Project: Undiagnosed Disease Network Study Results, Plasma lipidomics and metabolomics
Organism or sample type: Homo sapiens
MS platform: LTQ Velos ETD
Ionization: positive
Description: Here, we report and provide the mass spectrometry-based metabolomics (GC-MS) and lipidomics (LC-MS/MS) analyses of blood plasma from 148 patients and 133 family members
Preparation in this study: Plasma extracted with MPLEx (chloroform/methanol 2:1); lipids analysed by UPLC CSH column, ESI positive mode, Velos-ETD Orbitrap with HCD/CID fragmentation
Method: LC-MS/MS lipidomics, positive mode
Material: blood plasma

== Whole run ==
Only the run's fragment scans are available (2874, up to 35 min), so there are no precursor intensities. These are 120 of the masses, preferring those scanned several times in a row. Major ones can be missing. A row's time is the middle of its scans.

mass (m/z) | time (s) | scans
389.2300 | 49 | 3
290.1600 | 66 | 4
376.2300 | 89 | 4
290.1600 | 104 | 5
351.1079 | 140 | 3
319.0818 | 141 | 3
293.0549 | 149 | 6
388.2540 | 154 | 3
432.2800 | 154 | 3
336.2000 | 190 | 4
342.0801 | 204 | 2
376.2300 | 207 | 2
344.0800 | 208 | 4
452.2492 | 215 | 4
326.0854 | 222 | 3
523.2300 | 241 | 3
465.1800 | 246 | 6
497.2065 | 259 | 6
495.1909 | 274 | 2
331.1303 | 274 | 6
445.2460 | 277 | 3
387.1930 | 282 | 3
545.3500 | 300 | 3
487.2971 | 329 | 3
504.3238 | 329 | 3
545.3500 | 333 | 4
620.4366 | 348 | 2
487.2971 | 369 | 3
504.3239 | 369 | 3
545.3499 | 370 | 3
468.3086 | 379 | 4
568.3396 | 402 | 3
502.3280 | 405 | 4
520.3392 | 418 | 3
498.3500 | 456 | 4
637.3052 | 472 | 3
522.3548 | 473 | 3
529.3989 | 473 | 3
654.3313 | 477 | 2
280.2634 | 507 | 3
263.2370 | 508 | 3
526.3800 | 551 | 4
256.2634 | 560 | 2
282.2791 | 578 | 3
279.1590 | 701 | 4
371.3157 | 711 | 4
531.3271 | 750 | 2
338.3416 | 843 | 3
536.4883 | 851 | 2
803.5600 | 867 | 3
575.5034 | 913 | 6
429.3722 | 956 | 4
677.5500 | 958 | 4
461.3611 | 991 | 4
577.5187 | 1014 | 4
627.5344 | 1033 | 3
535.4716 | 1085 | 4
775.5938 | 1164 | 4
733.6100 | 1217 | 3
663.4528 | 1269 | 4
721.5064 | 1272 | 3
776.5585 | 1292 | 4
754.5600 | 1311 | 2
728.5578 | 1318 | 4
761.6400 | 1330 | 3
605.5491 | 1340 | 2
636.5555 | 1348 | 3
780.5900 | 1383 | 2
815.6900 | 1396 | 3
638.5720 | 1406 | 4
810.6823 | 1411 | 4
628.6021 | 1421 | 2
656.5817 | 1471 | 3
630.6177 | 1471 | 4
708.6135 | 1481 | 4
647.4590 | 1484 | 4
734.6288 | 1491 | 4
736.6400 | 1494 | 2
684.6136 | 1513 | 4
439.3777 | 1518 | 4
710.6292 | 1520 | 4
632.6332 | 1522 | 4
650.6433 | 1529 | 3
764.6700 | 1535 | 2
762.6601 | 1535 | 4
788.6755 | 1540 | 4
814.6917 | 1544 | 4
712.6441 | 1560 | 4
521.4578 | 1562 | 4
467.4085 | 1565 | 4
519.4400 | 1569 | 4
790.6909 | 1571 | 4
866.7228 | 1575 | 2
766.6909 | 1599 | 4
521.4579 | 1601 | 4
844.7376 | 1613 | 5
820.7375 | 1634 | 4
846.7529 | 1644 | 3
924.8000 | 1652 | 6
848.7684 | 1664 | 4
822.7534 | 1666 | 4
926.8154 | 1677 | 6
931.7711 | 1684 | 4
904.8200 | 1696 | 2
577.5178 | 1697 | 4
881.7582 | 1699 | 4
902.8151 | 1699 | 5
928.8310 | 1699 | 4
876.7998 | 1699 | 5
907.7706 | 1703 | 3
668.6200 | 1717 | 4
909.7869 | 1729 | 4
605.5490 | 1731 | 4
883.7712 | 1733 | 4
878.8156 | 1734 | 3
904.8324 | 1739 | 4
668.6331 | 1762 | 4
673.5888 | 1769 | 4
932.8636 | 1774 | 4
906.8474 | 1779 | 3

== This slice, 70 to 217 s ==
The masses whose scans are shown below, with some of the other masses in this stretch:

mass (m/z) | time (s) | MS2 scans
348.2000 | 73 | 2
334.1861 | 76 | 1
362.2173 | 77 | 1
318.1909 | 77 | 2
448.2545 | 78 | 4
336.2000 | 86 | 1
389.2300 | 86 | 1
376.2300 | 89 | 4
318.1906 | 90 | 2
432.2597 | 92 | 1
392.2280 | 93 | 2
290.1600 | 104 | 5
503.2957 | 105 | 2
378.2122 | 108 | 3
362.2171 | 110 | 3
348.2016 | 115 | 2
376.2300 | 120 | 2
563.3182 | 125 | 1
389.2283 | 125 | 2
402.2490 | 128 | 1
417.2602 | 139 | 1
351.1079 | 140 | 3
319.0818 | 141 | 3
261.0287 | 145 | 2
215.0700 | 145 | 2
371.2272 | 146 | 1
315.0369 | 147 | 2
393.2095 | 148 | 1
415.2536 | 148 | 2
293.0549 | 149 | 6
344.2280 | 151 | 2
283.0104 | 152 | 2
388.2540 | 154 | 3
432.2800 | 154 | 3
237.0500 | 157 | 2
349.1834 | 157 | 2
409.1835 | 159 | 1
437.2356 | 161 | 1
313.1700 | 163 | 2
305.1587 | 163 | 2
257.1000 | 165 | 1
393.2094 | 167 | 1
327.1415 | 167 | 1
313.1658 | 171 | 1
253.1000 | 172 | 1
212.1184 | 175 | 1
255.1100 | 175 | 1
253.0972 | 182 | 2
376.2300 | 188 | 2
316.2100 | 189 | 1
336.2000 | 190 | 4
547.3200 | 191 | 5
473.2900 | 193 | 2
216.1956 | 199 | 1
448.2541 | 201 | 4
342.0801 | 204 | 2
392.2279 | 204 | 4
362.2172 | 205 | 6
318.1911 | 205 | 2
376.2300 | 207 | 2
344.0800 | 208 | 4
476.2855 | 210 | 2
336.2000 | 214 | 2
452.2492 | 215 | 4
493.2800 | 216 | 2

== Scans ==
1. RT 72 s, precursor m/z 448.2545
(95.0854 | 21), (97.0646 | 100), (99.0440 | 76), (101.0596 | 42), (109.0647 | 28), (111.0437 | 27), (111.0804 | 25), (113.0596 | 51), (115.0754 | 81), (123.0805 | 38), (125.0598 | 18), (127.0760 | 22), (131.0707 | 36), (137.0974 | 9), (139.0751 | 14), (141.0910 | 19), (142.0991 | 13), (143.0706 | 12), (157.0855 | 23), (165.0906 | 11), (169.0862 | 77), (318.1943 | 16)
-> Tentative composition C21H38NO9+.
Peaks:
  m/z 169.0862 C9H13O3+
  m/z 165.0906 C10H13O2+
  m/z 157.0855 C8H13O3+
  m/z 143.0706 C7H11O3+
  m/z 141.0910 C8H13O2+
  m/z 139.0751 C8H11O2+
  m/z 131.0707 C6H11O3+
  m/z 127.0760 C7H11O2+
  m/z 125.0598 C7H9O2+
  m/z 123.0805 C8H11O+
  m/z 115.0754 C6H11O2+
  m/z 113.0596 C6H9O2+
  m/z 111.0804 C7H11O+
  m/z 111.0437 C6H7O2+
  m/z 109.0647 C7H9O+
  m/z 101.0596 C5H9O2+
  m/z 99.0440 C5H7O2+
  m/z 97.0646 C6H9O+
  m/z 95.0854 C7H11+

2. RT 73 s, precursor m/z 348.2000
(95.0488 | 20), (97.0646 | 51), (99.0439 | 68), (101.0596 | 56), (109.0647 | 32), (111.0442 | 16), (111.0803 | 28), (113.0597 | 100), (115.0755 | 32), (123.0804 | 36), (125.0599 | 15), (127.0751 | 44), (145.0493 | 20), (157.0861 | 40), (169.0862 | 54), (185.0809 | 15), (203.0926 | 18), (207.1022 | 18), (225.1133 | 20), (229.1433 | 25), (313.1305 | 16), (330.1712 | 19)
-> C16H30NO7+; most likely C16H26O7 as [M+NH4]+. No structure assigned.
Peaks:
  m/z 229.1433 C12H21O4+ (C4H9NO3 lost)
  m/z 185.0809 C9H13O4+ (C7H17NO3 lost)
  m/z 169.0862 C9H13O3+ (C7H17NO4 lost)
  m/z 157.0861 C8H13O3+ (C8H17NO4 lost)
  m/z 145.0493 C6H9O4+
  m/z 127.0751 C7H11O2+
  m/z 125.0599 C7H9O2+
  m/z 123.0804 C8H11O+
  m/z 115.0755 C6H11O2+
  m/z 113.0597 C6H9O2+
  m/z 111.0803 C7H11O+
  m/z 111.0442 C6H7O2+
  m/z 109.0647 C7H9O+
  m/z 101.0596 C5H9O2+
  m/z 99.0439 C5H7O2+
  m/z 97.0646 C6H9O+
  m/z 95.0488 C6H7O+

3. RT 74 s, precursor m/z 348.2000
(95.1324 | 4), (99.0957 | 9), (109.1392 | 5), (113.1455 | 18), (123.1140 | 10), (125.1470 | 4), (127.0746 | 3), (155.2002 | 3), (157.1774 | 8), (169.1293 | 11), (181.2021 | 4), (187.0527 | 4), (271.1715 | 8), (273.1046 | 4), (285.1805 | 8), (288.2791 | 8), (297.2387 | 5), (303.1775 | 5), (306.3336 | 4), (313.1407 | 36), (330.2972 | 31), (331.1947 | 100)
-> Tentative composition C16H30NO7+. This scan alone may not settle the call. Some main peaks are unassigned, so the spectrum may be mixed.

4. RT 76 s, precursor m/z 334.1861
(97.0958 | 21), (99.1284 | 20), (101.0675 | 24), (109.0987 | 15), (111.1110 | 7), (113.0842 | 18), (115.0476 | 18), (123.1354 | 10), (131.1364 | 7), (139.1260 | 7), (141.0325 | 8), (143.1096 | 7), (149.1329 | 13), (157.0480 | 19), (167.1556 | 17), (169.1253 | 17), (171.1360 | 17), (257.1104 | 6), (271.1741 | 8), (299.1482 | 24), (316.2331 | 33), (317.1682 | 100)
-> Mass differences fit H2O + NH3 to 299.1482.

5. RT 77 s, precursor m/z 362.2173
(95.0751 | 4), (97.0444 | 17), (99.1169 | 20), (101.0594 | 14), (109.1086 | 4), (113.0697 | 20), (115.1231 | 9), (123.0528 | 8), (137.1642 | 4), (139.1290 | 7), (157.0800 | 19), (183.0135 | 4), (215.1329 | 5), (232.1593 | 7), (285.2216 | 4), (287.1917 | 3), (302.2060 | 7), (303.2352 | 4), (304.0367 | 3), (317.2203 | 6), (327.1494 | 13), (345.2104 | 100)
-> Composition C17H32NO7+; not identified further. This scan alone may not settle the call. Some main peaks are unassigned, so the spectrum may be mixed.

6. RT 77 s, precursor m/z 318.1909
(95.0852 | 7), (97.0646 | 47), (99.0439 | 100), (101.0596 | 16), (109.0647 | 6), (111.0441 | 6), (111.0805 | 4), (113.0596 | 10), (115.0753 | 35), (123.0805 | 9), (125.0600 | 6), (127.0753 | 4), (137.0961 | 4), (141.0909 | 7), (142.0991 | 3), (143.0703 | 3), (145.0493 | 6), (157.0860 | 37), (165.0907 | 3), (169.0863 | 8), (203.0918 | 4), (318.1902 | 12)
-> C15H28NO6+; most likely C15H24O6 as [M+NH4]+. No structure assigned.
Ranked candidates for C15H24O6 [M+NH4]+:
  CC=COC1C(C2COC(C)(C)O2)OC2OC(C)(C)OC21 11%
  other 89%
Peaks:
  m/z 318.1902 C15H28NO6+ precursor
  m/z 169.0863 C9H13O3+ (C6H15NO3 lost)
  m/z 157.0860 C8H13O3+ (C7H15NO3 lost)
  m/z 145.0493 C6H9O4+ (C9H19NO2 lost)
  m/z 141.0909 C8H13O2+ (C7H15NO4 lost)
  m/z 137.0961 C9H13O+ (C6H15NO5 lost)
  m/z 127.0753 C7H11O2+ (C8H17NO4 lost)
  m/z 125.0600 C7H9O2+ (C8H19NO4 lost)
  m/z 123.0805 C8H11O+ (C7H17NO5 lost)
  m/z 115.0753 C6H11O2+
  m/z 113.0596 C6H9O2+
  m/z 111.0441 C6H7O2+
  m/z 109.0647 C7H9O+
  m/z 101.0596 C5H9O2+
  m/z 99.0439 C5H7O2+
  m/z 97.0646 C6H9O+
  m/z 95.0852 C7H11+

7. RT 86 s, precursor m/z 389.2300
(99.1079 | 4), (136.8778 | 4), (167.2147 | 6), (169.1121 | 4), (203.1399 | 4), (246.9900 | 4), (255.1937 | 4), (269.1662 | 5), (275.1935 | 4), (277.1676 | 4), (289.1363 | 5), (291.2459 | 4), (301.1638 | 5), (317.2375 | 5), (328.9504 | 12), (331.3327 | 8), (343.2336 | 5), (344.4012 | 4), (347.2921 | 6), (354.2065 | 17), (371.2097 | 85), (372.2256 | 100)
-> Tentative composition C21H34NaO5+. Some main peaks are unassigned, so the spectrum may be mixed.

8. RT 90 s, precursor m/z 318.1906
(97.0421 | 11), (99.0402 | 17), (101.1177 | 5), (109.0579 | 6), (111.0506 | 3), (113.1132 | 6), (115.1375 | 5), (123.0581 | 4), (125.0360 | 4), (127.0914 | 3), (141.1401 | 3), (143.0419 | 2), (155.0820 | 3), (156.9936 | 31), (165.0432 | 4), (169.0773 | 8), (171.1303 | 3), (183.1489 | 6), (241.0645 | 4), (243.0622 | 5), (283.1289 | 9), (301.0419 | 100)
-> Composition C15H28NO6+; not identified further. This scan alone may not settle the call. Some main peaks are unassigned, so the spectrum may be mixed.

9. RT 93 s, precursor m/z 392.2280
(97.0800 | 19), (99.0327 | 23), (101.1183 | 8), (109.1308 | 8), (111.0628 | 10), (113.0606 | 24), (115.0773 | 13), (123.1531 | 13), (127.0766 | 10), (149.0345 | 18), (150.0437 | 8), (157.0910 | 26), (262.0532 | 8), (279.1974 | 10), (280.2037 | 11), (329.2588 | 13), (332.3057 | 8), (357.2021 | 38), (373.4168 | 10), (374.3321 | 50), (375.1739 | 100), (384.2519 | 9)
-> Tentative composition C19H30N5O4+. This scan alone may not settle the call. Some main peaks are unassigned, so the spectrum may be mixed.

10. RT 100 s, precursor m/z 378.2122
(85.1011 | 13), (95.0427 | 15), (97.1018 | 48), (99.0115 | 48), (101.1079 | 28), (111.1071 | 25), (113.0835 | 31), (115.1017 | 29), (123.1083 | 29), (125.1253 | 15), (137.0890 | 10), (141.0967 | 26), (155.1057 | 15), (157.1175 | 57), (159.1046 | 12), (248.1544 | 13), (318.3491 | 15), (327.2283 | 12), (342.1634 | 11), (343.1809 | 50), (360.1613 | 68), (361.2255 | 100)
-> Tentative composition C17H32NO8+. This scan alone may not settle the call. Some main peaks are unassigned, so the spectrum may be mixed.

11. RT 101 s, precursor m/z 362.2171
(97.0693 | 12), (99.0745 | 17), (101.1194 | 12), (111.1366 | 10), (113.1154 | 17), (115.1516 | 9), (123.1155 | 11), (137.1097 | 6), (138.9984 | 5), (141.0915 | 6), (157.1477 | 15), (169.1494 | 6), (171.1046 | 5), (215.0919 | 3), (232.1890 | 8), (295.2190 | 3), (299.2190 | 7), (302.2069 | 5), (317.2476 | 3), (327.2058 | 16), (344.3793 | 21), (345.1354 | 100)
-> Composition C17H32NO7+; not identified further. This scan alone may not settle the call. Some main peaks are unassigned, so the spectrum may be mixed.

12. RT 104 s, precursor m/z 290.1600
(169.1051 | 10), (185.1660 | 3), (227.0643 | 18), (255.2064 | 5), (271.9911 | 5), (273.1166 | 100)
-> Composition C13H24NO6+; not identified further. This scan alone may not settle the call. Some main peaks are unassigned, so the spectrum may be mixed.

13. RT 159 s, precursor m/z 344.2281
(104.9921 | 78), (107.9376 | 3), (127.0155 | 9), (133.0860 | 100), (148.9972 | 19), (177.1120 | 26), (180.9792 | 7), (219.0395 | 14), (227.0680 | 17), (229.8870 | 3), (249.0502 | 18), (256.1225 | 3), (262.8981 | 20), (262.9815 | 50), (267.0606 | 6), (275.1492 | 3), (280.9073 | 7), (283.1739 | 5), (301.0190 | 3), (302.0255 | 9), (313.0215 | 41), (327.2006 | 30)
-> Tentative composition C14H34NO8+. This scan alone may not settle the call. Some main peaks are unassigned, so the spectrum may be mixed.

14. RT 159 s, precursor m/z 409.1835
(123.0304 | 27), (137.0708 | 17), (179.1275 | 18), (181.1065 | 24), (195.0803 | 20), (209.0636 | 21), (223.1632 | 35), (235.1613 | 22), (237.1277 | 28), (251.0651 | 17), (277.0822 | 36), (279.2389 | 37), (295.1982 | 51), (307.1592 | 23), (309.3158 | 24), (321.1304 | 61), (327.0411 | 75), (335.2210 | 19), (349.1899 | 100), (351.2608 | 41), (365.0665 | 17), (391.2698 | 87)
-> Tentative composition C16H34KO9+. Another ion of the same compound would help confirm this. Some main peaks are unassigned, so the spectrum may be mixed.

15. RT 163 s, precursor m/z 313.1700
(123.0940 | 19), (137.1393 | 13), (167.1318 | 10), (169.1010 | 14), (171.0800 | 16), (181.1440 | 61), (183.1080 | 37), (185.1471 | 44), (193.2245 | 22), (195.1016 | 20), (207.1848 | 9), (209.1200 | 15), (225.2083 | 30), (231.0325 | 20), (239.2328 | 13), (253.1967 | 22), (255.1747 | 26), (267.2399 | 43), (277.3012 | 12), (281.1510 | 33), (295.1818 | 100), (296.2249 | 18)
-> Mass differences fit C6H8O6 to 137.1393. Low-mass fragments fit 169.1010 C13H13+.

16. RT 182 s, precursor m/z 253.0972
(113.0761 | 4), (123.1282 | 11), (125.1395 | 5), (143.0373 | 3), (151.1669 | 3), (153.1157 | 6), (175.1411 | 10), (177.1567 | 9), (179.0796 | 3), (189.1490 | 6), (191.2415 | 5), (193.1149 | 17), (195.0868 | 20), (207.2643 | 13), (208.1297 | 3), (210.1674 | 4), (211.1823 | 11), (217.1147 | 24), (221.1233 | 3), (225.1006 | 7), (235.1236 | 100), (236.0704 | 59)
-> Composition C15H13N2O2+; not identified further. This scan alone may not settle the call. Some main peaks are unassigned, so the spectrum may be mixed.

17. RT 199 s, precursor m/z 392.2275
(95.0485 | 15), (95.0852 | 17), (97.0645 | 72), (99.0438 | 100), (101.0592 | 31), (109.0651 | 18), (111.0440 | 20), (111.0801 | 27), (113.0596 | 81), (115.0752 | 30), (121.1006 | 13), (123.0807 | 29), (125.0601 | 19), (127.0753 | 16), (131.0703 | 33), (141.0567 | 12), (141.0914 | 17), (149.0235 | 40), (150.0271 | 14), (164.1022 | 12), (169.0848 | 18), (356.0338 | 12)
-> Tentative composition C18H34NO8+. This spectrum alone may not be enough to confirm it.
Peaks:
  m/z 149.0235 C8H5O3+
  m/z 141.0914 C8H13O2+
  m/z 131.0703 C6H11O3+
  m/z 127.0753 C7H11O2+
  m/z 125.0601 C7H9O2+
  m/z 123.0807 C8H11O+
  m/z 121.1006 C9H13+
  m/z 115.0752 C6H11O2+
  m/z 113.0596 C6H9O2+
  m/z 111.0801 C7H11O+
  m/z 111.0440 C6H7O2+
  m/z 109.0651 C7H9O+
  m/z 101.0592 C5H9O2+
  m/z 99.0438 C5H7O2+
  m/z 97.0645 C6H9O+
  m/z 95.0852 C7H11+
  m/z 95.0485 C6H7O+

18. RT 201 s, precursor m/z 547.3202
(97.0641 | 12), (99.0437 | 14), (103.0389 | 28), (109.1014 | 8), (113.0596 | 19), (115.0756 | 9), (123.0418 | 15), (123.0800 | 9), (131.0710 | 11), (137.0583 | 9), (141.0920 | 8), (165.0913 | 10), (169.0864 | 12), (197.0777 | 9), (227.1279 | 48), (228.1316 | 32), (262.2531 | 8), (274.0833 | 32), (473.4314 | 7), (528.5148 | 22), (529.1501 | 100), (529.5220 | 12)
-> Low-mass fragments fit 169.0864 C9H13O3+, 165.0913 C10H13O2+, 115.0756 C6H11O2+, 113.0596 C6H9O2+, 109.1014 C8H13+, 103.0389 C4H7O3+.

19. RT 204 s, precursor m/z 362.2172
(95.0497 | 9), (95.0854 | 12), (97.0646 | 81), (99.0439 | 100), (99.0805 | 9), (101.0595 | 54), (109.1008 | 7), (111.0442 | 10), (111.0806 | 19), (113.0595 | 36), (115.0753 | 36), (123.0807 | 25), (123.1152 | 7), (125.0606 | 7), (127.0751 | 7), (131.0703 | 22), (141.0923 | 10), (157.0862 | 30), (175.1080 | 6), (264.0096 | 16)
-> C17H32NO7+; most likely C17H28O7 as [M+NH4]+. No structure assigned.
Peaks:
  m/z 157.0862 C8H13O3+
  m/z 131.0703 C6H11O3+
  m/z 127.0751 C7H11O2+
  m/z 125.0606 C7H9O2+
  m/z 123.0807 C8H11O+
  m/z 115.0753 C6H11O2+
  m/z 113.0595 C6H9O2+
  m/z 111.0806 C7H11O+
  m/z 111.0442 C6H7O2+
  m/z 109.1008 C8H13+
  m/z 101.0595 C5H9O2+
  m/z 99.0805 C6H11O+
  m/z 99.0439 C5H7O2+
  m/z 97.0646 C6H9O+
  m/z 95.0854 C7H11+
  m/z 95.0497 C6H7O+

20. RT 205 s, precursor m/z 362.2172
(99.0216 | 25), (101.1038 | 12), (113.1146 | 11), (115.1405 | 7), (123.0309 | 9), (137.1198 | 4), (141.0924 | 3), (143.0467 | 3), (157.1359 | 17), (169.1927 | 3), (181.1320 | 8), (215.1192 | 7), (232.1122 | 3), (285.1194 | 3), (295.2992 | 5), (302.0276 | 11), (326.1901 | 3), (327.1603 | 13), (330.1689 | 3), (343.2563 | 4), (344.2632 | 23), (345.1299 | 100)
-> Composition C17H32NO7+; not identified further. This scan alone may not settle the call. Some main peaks are unassigned, so the spectrum may be mixed.

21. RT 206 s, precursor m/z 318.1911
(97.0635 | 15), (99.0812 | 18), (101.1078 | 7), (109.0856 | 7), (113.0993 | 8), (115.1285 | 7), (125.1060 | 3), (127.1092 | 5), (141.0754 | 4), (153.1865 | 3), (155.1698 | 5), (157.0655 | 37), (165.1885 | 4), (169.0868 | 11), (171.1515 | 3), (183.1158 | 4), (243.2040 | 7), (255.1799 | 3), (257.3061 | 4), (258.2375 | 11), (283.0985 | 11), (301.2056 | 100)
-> Composition C15H28NO6+; not identified further. This scan alone may not settle the call. Some main peaks are unassigned, so the spectrum may be mixed.

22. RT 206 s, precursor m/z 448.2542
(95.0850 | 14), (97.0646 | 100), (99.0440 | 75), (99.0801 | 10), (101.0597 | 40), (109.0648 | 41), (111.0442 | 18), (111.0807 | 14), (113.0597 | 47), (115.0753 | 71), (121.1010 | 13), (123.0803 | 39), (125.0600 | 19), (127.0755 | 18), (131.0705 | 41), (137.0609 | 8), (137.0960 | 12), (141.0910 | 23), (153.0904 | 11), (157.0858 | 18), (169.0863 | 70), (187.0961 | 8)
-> Tentative composition C21H38NO9+.
Peaks:
  m/z 187.0961 C9H15O4+
  m/z 169.0863 C9H13O3+
  m/z 157.0858 C8H13O3+
  m/z 153.0904 C9H13O2+
  m/z 141.0910 C8H13O2+
  m/z 137.0960 C9H13O+
  m/z 131.0705 C6H11O3+
  m/z 127.0755 C7H11O2+
  m/z 125.0600 C7H9O2+
  m/z 123.0803 C8H11O+
  m/z 121.1010 C9H13+
  m/z 115.0753 C6H11O2+
  m/z 113.0597 C6H9O2+
  m/z 111.0807 C7H11O+
  m/z 111.0442 C6H7O2+
  m/z 109.0648 C7H9O+
  m/z 101.0597 C5H9O2+
  m/z 99.0801 C6H11O+
  m/z 99.0440 C5H7O2+
  m/z 97.0646 C6H9O+
  m/z 95.0850 C7H11+

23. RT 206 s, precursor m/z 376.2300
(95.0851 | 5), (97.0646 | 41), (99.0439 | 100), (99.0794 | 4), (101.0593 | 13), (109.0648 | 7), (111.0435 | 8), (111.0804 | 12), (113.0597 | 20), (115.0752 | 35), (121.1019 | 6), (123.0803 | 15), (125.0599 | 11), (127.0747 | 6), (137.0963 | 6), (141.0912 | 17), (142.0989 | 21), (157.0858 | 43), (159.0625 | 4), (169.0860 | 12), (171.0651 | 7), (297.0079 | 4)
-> Ranked ion formulas (unconfirmed): C16H35NNaO7+, score 0.84. If right, neutral C16H35NO7, [M+Na]+. Assuming C16H35NNaO7+: assigned product ions: 171.0651 C8H11O4+, 169.0860 C9H13O3+, 159.0625 C5H12NaO4+, 157.0858 C8H13O3+, 141.0912 C8H13O2+, 137.0963 C9H13O+, 127.0747 C7H11O2+, 125.0599 C7H9O2+, 123.0803 C8H11O+, 121.1019 C9H13+, 115.0752 C6H11O2+, 113.0597 C6H9O2+, 111.0804 C7H11O+, 111.0435 C6H7O2+, 109.0648 C7H9O+, 101.0593 C5H9O2+, 99.0439 C5H7O2+, 97.0646 C6H9O+, 95.0851 C7H11+.

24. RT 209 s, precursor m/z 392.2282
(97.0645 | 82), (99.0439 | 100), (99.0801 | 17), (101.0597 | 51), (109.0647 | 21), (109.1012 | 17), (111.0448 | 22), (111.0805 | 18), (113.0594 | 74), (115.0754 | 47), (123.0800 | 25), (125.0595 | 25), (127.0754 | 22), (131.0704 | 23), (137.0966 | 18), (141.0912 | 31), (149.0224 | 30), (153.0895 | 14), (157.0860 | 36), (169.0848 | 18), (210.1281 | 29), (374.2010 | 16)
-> Tentative composition C18H34NO8+.
Peaks:
  m/z 210.1281 C15H16N+
  m/z 157.0860 C8H13O3+
  m/z 149.0224 C8H5O3+
  m/z 141.0912 C8H13O2+
  m/z 137.0966 C9H13O+
  m/z 131.0704 C6H11O3+
  m/z 127.0754 C7H11O2+
  m/z 125.0595 C7H9O2+
  m/z 123.0800 C8H11O+
  m/z 115.0754 C6H11O2+
  m/z 113.0594 C6H9O2+
  m/z 111.0805 C7H11O+
  m/z 111.0448 C6H7O2+
  m/z 109.1012 C8H13+
  m/z 109.0647 C7H9O+
  m/z 101.0597 C5H9O2+
  m/z 99.0801 C6H11O+
  m/z 99.0439 C5H7O2+
  m/z 97.0645 C6H9O+

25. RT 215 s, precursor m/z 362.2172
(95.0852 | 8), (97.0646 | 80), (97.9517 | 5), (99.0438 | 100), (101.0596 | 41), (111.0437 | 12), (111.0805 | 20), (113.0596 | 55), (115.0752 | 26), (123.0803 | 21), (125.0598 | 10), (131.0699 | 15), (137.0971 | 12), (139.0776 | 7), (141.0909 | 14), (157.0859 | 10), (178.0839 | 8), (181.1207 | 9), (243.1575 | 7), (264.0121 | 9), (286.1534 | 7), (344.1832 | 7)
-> C17H32NO7+; most likely C17H28O7 as [M+NH4]+. No structure assigned.
Peaks:
  m/z 157.0859 C8H13O3+
  m/z 141.0909 C8H13O2+
  m/z 137.0971 C9H13O+
  m/z 131.0699 C6H11O3+
  m/z 125.0598 C7H9O2+
  m/z 123.0803 C8H11O+
  m/z 115.0752 C6H11O2+
  m/z 113.0596 C6H9O2+
  m/z 111.0805 C7H11O+
  m/z 111.0437 C6H7O2+
  m/z 101.0596 C5H9O2+
  m/z 99.0438 C5H7O2+
  m/z 97.0646 C6H9O+
  m/z 95.0852 C7H11+

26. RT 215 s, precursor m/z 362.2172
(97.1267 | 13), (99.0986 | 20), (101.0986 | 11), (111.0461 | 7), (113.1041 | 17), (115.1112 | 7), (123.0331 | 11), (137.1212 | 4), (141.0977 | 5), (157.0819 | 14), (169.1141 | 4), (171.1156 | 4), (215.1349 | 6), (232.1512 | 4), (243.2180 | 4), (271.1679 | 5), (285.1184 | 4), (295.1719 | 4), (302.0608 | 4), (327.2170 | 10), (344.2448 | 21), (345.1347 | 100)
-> Composition C17H32NO7+; not identified further. This scan alone may not settle the call. Some main peaks are unassigned, so the spectrum may be mixed.

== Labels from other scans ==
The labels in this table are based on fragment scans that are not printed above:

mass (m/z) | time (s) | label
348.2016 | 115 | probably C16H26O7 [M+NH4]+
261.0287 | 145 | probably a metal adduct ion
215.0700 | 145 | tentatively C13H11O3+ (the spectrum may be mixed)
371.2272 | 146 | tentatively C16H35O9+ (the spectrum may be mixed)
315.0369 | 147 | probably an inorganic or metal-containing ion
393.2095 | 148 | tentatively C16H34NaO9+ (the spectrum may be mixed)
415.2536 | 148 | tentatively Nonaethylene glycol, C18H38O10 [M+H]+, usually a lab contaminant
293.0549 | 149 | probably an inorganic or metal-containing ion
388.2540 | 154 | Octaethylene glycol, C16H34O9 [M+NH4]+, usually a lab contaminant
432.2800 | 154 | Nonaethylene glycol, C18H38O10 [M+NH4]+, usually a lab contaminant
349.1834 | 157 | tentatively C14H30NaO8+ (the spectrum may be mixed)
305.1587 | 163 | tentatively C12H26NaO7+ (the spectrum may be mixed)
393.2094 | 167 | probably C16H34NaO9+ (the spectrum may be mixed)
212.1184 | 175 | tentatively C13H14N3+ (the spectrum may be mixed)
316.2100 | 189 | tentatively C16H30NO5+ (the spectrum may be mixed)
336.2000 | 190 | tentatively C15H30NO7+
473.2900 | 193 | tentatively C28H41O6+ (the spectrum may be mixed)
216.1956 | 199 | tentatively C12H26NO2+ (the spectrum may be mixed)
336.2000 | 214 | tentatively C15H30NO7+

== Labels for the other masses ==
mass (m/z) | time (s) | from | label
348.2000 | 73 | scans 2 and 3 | probably C16H26O7 [M+NH4]+
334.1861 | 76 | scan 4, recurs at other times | no label (perhaps background, or a peak's tail)
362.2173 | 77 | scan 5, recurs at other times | probably C17H32NO7+ (the spectrum may be mixed) (perhaps background, or a peak's tail)
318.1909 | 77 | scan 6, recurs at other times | probably C15H24O6 [M+NH4]+ (perhaps background, or a peak's tail)
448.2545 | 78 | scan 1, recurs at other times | tentatively C21H38NO9+ (perhaps background, or a peak's tail)
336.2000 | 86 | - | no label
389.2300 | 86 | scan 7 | tentatively C21H34NaO5+ (the spectrum may be mixed)
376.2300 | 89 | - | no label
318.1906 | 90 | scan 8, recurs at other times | probably C15H28NO6+ (the spectrum may be mixed) (perhaps background, or a peak's tail)
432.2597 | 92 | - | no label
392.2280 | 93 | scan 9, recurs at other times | tentatively C19H30N5O4+ (the spectrum may be mixed) (perhaps background, or a peak's tail)
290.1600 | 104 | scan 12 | probably C13H24NO6+ (the spectrum may be mixed)
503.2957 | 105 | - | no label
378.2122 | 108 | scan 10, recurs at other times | tentatively C17H32NO8+ (the spectrum may be mixed) (perhaps background, or a peak's tail)
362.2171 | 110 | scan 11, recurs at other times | probably C17H32NO7+ (the spectrum may be mixed) (perhaps background, or a peak's tail)
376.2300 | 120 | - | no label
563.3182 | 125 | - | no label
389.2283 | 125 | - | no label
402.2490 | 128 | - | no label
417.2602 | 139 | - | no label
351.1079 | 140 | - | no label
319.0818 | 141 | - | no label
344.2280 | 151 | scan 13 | tentatively C14H34NO8+ (the spectrum may be mixed)
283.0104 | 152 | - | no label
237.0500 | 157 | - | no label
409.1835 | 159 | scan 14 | tentatively C16H34KO9+ (the spectrum may be mixed)
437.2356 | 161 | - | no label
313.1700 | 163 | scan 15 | no label
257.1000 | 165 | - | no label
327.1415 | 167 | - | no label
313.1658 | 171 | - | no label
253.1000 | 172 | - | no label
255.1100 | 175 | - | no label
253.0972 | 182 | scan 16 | probably C15H13N2O2+ (the spectrum may be mixed)
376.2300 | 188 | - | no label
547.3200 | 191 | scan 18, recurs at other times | no label (perhaps background, or a peak's tail)
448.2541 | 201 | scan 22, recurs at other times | tentatively C21H38NO9+ (perhaps background, or a peak's tail)
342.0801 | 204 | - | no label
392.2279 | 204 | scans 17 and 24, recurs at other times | tentatively C18H34NO8+ (perhaps background, or a peak's tail)
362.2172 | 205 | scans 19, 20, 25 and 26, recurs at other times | probably C17H28O7 [M+NH4]+ (perhaps background, or a peak's tail)
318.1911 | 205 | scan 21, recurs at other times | probably C15H28NO6+ (the spectrum may be mixed) (perhaps background, or a peak's tail)
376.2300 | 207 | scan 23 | no label
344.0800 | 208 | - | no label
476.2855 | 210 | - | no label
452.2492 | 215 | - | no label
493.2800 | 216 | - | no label